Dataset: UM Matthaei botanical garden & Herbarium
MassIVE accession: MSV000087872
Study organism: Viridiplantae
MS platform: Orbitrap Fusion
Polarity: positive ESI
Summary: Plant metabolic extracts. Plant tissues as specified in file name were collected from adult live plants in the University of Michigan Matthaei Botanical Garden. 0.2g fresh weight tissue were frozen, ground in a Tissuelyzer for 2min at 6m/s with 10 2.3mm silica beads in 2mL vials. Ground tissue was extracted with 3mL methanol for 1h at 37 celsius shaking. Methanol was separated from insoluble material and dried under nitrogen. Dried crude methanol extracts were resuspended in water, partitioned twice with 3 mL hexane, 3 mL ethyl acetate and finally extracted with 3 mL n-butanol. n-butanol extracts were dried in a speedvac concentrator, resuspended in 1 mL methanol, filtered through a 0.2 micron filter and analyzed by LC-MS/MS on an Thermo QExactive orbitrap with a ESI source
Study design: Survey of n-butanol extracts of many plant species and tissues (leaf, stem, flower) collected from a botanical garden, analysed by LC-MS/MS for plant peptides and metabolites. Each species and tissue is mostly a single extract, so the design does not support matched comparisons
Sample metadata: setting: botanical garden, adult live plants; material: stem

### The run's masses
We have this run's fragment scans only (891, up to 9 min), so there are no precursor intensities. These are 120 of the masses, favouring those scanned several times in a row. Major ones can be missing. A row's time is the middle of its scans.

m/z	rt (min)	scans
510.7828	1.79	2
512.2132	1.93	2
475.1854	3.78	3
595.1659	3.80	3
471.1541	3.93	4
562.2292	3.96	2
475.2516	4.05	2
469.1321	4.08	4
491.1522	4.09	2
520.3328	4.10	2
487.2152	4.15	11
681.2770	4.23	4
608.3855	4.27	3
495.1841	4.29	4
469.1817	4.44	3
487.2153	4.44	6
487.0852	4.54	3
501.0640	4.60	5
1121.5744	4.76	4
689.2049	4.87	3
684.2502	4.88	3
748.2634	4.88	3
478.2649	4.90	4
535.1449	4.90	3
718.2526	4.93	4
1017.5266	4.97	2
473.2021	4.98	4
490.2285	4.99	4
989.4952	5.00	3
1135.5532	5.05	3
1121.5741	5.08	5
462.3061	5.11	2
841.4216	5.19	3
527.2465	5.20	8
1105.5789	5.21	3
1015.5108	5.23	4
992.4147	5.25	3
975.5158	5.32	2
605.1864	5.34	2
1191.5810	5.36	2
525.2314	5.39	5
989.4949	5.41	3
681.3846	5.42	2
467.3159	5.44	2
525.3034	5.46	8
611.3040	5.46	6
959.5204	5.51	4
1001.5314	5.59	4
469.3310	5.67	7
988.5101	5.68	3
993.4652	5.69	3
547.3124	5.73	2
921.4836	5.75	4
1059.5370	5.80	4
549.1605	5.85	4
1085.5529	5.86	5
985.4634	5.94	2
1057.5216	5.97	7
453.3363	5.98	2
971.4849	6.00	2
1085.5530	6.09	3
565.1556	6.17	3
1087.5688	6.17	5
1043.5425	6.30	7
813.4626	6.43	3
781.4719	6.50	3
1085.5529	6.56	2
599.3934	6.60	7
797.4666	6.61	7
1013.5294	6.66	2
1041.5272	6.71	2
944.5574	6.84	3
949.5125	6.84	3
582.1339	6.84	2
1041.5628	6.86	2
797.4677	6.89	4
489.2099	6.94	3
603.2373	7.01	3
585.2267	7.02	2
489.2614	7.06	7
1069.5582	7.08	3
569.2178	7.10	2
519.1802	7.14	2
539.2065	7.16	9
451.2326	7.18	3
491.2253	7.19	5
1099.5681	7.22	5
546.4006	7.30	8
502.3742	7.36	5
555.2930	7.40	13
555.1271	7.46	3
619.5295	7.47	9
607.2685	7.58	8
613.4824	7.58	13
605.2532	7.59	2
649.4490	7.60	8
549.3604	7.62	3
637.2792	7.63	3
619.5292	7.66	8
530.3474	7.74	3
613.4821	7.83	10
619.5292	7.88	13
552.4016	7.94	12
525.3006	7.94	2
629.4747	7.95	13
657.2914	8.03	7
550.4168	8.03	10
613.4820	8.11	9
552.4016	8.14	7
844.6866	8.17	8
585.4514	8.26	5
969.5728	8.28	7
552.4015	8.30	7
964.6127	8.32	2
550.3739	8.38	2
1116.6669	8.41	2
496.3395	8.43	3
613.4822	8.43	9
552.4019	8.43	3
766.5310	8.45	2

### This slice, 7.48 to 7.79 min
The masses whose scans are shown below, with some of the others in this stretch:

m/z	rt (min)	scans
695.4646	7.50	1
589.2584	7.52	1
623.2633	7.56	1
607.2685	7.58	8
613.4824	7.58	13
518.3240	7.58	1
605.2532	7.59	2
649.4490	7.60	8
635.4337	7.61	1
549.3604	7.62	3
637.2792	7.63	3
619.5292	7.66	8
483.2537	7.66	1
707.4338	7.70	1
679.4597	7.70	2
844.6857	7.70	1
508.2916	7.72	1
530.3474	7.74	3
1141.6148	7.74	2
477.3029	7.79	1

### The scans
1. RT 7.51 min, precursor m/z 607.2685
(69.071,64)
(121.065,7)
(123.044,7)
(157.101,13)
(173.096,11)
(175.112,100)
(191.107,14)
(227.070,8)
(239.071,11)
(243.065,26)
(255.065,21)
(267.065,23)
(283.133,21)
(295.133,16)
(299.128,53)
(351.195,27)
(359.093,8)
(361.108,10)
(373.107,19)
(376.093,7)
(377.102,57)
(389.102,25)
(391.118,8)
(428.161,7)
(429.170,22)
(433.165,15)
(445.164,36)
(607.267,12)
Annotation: Likely formula C38H38O7 ([M+H]+, ion C38H39O7+). This scan alone may not settle the call. (p = 0.87).
Peak assignments:
  69.071: C5H9+
  121.065: C8H9O+
  123.044: C7H7O2+
  157.101: C12H13+
  173.096: C12H13O+
  175.112: C12H15O+
  191.107: C12H15O2+
  227.070: C14H11O3+
  239.071: C15H11O3+
  243.065: C14H11O4+
  255.065: C15H11O4+
  267.065: C16H11O4+
  283.133: C18H19O3+
  295.133: C19H19O3+
  299.128: C18H19O4+
  351.195: C23H27O3+
  359.093: C22H15O5+
  361.108: C22H17O5+
  373.107: C23H17O5+
  377.102: C22H17O6+
  389.102: C23H17O6+
  391.118: C23H19O6+
  429.170: C27H25O5+
  433.165: C26H25O6+
  445.164: C27H25O6+
  607.267: precursor

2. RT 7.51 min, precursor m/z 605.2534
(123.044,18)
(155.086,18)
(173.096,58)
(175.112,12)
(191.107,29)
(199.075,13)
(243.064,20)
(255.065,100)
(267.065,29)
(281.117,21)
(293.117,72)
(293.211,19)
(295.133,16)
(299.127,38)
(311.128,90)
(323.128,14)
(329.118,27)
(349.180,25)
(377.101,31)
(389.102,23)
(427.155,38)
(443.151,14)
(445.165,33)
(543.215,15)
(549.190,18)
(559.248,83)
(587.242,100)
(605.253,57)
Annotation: Likely formula C38H36O7 ([M+H]+, ion C38H37O7+). (p = 0.80). Class: Stilbenes.
Peak assignments:
  123.044: C7H7O2+
  155.086: C12H11+
  173.096: C12H13O+
  175.112: C12H15O+
  191.107: C12H15O2+
  199.075: C13H11O2+
  243.064: C14H11O4+
  255.065: C15H11O4+
  267.065: C16H11O4+
  281.117: C18H17O3+
  293.117: C19H17O3+
  295.133: C19H19O3+
  299.127: C18H19O4+
  311.128: C19H19O4+
  323.128: C20H19O4+
  329.118: C22H17O3+
  349.180: C23H25O3+
  377.101: C22H17O6+
  389.102: C23H17O6+
  427.155: C27H23O5+
  443.151: C27H23O6+
  445.165: C27H25O6+
  543.215: C36H31O5+ loss of C2H6O2
  549.190: C34H29O7+ loss of C4H8
  559.248: C37H35O5+ loss of CH2O2
  587.242: C38H35O6+ loss of H2O
  605.253: precursor
Structure candidates for C38H36O7 [M+H]+, most likely first:
  CC(C)=CC1CC(C)(C=Cc2cc(C=Cc3cc(O)cc(O)c3)ccc2O)Oc2cc(C=Cc3ccc(O)c(O)c3)cc(O)c21 15%
  something else 85%

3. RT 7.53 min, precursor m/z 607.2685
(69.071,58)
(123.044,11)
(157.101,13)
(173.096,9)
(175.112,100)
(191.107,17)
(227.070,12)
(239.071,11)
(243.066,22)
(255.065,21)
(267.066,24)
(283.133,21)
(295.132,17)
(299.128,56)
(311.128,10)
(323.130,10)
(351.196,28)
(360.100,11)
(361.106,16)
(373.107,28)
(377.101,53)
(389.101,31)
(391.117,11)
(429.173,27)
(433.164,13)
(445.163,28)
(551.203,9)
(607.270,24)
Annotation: Likely formula C38H38O7 ([M+H]+, ion C38H39O7+). This scan alone may not settle the call. (p = 0.87).
Peak assignments:
  69.071: C5H9+
  123.044: C7H7O2+
  157.101: C12H13+
  173.096: C12H13O+
  175.112: C12H15O+
  191.107: C12H15O2+
  227.070: C14H11O3+
  239.071: C15H11O3+
  243.066: C14H11O4+
  255.065: C15H11O4+
  267.066: C16H11O4+
  283.133: C18H19O3+
  295.132: C19H19O3+
  299.128: C18H19O4+
  311.128: C19H19O4+
  323.130: C20H19O4+
  351.196: C23H27O3+
  360.100: C22H16O5+•
  361.106: C22H17O5+
  373.107: C23H17O5+
  377.101: C22H17O6+
  389.101: C23H17O6+
  391.117: C23H19O6+
  433.164: C26H25O6+
  607.270: precursor

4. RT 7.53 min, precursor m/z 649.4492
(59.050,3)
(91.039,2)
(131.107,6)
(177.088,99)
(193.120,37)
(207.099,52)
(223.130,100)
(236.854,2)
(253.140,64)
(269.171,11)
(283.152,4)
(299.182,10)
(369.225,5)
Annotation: Tentative composition C32H66NaO11+. This ion alone may not settle the call. (p = 0.55).
Peak assignments:
  131.107: C7H15O2+
  299.182: C14H28NaO5+

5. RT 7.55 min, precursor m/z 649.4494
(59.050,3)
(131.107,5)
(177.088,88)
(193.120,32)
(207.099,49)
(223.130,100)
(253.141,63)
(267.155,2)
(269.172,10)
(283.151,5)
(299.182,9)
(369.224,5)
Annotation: Tentative composition C32H66NaO11+. This ion alone may not settle the call. (p = 0.51).
Peak assignments:
  131.107: C7H15O2+
  269.172: C13H26NaO4+
  299.182: C14H28NaO5+

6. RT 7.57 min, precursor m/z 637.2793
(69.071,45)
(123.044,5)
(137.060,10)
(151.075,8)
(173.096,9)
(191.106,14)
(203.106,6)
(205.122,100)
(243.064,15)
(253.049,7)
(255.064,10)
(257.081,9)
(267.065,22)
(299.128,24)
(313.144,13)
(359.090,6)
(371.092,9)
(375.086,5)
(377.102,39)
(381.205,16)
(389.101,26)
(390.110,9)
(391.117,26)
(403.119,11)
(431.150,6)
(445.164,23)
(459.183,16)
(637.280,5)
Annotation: Fragments with one fitting formula: 69.071 C5H9+. Candidate ion formulas, none certain: C39H41O8+, score 0.46. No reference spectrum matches.

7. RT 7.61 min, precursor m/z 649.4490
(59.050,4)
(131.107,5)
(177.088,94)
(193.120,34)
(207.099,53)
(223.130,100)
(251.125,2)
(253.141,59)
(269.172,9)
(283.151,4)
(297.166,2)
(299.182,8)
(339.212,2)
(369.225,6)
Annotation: Tentative composition C32H66NaO11+. This ion alone may not settle the call. (p = 0.56).
Peak assignments:
  131.107: C7H15O2+
  269.172: C13H26NaO4+
  299.182: C14H28NaO5+

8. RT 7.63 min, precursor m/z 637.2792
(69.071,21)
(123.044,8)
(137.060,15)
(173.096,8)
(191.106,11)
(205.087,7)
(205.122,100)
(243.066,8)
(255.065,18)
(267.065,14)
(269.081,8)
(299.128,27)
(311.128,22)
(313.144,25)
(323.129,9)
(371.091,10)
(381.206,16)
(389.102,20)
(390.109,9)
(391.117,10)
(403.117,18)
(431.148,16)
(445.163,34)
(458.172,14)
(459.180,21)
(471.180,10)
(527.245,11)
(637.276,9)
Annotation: Fragments with one fitting formula: 123.044 C7H7O2+, 69.071 C5H9+. Candidate ion formulas, none certain: C39H41O8+, score 0.46. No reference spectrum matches.

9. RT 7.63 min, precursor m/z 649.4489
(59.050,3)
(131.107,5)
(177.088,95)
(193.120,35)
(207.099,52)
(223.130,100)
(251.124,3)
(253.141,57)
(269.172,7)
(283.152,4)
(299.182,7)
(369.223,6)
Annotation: Likely formula C32H66O11 ([M+Na]+, ion C32H66NaO11+). This ion alone may not settle the call. (p = 0.76).
Peak assignments:
  131.107: C7H15O2+
  269.172: C13H26NaO4+
  299.182: C14H28NaO5+

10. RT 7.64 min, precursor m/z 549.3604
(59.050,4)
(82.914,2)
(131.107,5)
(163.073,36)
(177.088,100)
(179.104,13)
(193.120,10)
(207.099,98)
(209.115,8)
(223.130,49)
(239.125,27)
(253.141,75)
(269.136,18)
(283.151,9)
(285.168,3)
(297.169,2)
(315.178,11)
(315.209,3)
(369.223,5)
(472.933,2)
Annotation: Candidate ion formulas, none certain: C26H54NaO10+, score 0.09. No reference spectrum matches.

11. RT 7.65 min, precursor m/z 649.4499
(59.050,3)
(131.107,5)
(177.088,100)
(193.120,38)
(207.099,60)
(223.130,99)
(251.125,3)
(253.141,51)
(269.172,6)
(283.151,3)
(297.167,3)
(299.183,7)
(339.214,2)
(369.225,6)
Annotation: Likely formula C32H66O11 ([M+Na]+, ion C32H66NaO11+). This ion alone may not settle the call. (p = 0.73).
Peak assignments:
  131.107: C7H15O2+
  269.172: C13H26NaO4+
  299.183: C14H28NaO5+

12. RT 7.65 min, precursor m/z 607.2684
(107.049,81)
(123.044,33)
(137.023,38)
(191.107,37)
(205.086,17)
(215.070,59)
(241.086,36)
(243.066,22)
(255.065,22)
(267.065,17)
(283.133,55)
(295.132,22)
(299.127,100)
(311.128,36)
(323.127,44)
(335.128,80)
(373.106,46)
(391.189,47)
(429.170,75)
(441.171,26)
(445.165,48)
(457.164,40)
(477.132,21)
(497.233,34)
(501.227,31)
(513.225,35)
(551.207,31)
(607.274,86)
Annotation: Mass differences fit C4H8 to 551.207. Fragments with one fitting formula: 107.049 C7H7O+. Candidate ion formulas, none certain: C38H39O7+, score 0.47. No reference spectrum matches.

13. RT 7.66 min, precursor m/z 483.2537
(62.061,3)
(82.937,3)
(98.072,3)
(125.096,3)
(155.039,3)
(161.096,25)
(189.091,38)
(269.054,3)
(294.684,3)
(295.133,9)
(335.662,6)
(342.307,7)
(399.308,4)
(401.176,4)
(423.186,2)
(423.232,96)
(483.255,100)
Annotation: Mass differences fit C2H4O2 to 423.232. Candidate ion formulas, none certain: C32H35O4+, score 0.60. If C32H35O4+: assigned ions: 423.232 C30H31O2+, 401.176 C26H25O4+, 295.133 C19H19O3+, 189.091 C12H13O2+, 161.096 C11H13O+. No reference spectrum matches.

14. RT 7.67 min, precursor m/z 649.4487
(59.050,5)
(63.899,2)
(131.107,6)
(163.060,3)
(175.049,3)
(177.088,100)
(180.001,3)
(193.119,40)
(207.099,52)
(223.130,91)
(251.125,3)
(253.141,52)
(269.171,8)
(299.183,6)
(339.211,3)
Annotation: Likely formula C32H66O11 ([M+Na]+, ion C32H66NaO11+). This ion alone may not settle the call. (p = 0.77).
Peak assignments:
  59.050: C3H7O+
  131.107: C7H15O2+
  299.183: C14H28NaO5+

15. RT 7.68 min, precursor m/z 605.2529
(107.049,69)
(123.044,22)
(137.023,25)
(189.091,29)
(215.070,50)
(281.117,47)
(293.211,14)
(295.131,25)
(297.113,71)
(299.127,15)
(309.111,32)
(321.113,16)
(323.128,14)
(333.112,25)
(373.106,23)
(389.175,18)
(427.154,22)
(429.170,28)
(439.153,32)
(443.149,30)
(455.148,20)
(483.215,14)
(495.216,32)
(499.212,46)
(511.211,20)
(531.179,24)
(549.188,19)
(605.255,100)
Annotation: Likely formula C38H36O7 ([M+H]+, ion C38H37O7+). This scan alone may not settle the call. (p = 0.71).
Peak assignments:
  107.049: C7H7O+
  123.044: C7H7O2+
  137.023: C7H5O3+
  189.091: C12H13O2+
  215.070: C13H11O3+
  281.117: C18H17O3+
  297.113: C18H17O4+
  299.127: C18H19O4+
  309.111: C19H17O4+
  321.113: C20H17O4+
  323.128: C20H19O4+
  333.112: C21H17O4+
  373.106: C23H17O5+
  389.175: C25H25O4+
  427.154: C27H23O5+
  429.170: C27H25O5+
  439.153: C28H23O5+
  443.149: C27H23O6+
  455.148: C28H23O6+
  483.215: C31H31O5+
  495.216: C32H31O5+
  499.212: C31H31O6+
  511.211: C32H31O6+ loss of C6H6O
  531.179: C34H27O6+ loss of C4H10O
  549.188: C34H29O7+ loss of C4H8
  605.255: precursor
Structure candidates for C38H36O7 [M+H]+, most likely first:
  CC(C)=CC1CC(C)(C=Cc2cc(C=Cc3cc(O)cc(O)c3)ccc2O)Oc2cc(C=Cc3ccc(O)c(O)c3)cc(O)c21 11%
  something else 89%

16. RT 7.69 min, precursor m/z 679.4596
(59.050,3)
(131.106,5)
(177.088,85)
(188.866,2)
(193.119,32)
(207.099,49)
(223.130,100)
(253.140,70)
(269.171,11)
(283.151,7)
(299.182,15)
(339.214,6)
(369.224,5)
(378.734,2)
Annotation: Likely PPG (11), CC(O)COC(C)COC(C)COC(C)COC(C)COC(C)COC(C)COC(C)COC(C)COC(C)COC(C)CO (C33H68O12, [M+Na]+). This ion alone may not settle the call. (p = 0.73).
Peak assignments:
  131.106: C7H15O2+
  299.182: C14H28NaO5+

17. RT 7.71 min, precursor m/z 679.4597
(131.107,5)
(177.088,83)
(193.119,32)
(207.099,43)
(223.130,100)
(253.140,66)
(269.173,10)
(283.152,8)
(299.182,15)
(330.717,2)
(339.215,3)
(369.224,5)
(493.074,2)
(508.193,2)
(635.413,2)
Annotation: Likely PPG (11), CC(O)COC(C)COC(C)COC(C)COC(C)COC(C)COC(C)COC(C)COC(C)COC(C)COC(C)CO (C33H68O12, [M+Na]+). This ion alone may not settle the call. (p = 0.74).
Peak assignments:
  131.107: C7H15O2+
  269.173: C13H26NaO4+
  299.182: C14H28NaO5+

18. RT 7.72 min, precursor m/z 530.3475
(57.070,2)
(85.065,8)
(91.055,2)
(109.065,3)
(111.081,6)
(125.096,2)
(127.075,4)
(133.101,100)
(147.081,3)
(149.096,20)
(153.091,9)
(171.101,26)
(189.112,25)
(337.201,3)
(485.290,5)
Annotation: Likely formula C31H44O6 ([M+NH4]+, ion C31H48NO6+). (p = 0.90). Class: Benzene and substituted derivatives.
Peak assignments:
  85.065: C5H9O+
  111.081: C7H11O+
  133.101: C10H13+
  149.096: C10H13O+
  153.091: C9H13O2+
  171.101: C9H15O3+
  189.112: C9H17O4+
  485.290: C29H41O6+ loss of C2H7N

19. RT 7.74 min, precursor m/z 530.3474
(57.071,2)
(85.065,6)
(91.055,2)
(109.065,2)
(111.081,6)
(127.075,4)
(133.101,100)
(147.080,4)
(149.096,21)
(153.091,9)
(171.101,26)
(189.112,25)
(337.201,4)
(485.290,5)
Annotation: Likely formula C31H44O6 ([M+NH4]+, ion C31H48NO6+). (p = 0.90). Class: Benzene and substituted derivatives.
Peak assignments:
  85.065: C5H9O+
  111.081: C7H11O+
  127.075: C7H11O2+
  133.101: C10H13+
  149.096: C10H13O+
  153.091: C9H13O2+
  171.101: C9H15O3+
  189.112: C9H17O4+
  485.290: C29H41O6+ loss of C2H7N

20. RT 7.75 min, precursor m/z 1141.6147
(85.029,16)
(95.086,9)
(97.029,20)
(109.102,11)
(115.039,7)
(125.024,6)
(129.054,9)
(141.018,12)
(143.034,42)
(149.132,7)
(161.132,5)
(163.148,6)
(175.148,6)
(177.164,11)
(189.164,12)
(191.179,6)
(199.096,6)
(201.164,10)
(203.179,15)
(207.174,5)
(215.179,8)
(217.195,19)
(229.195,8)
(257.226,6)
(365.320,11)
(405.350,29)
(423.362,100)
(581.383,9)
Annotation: Ion formula C58H93O22+; adduct and structure open. (p = 0.97).
Peak assignments:
  85.029: C4H5O2+
  95.086: C7H11+
  97.029: C5H5O2+
  109.102: C8H13+
  115.039: C5H7O3+
  125.024: C6H5O3+
  129.054: C6H9O3+
  141.018: C6H5O4+
  143.034: C6H7O4+
  149.132: C11H17+
  161.132: C12H17+
  163.148: C12H19+
  175.148: C13H19+
  177.164: C13H21+
  189.164: C14H21+
  191.179: C14H23+
  199.096: C10H15O4+
  201.164: C15H21+
  203.179: C15H23+
  207.174: C14H23O+
  215.179: C16H23+
  217.195: C16H25+
  229.195: C17H25+
  257.226: C19H29+
  365.320: C27H41+
  405.350: C30H45+
  423.362: C30H47O+

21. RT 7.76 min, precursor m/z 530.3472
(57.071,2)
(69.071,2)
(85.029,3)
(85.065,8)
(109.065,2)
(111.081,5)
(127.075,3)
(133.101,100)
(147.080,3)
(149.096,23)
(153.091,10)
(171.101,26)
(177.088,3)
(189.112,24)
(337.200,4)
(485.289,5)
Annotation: Likely formula C31H44O6 ([M+NH4]+, ion C31H48NO6+). (p = 0.89). Class: Benzene and substituted derivatives.
Peak assignments:
  85.065: C5H9O+
  111.081: C7H11O+
  133.101: C10H13+
  149.096: C10H13O+
  153.091: C9H13O2+
  171.101: C9H15O3+
  189.112: C9H17O4+
  485.289: C29H41O6+ loss of C2H7N

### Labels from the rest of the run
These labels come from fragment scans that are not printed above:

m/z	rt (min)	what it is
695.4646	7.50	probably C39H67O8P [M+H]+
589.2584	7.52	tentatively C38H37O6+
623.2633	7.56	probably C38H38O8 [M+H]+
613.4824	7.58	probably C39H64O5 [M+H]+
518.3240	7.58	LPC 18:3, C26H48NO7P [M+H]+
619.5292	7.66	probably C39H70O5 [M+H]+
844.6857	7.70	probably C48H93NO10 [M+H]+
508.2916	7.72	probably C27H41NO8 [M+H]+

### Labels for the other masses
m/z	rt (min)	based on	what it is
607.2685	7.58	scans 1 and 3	probably C38H38O7 [M+H]+
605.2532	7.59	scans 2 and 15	probably C38H36O7 [M+H]+
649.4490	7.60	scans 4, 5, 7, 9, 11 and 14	probably C32H66O11 [M+Na]+
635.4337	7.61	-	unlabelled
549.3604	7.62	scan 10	unlabelled
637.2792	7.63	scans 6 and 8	unlabelled
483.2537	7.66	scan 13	unlabelled
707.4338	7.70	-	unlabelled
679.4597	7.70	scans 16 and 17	likely PPG (11), C33H68O12 [M+Na]+, usually a lab contaminant
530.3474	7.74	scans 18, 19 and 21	probably C31H44O6 [M+NH4]+
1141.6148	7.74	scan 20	C58H93O22+
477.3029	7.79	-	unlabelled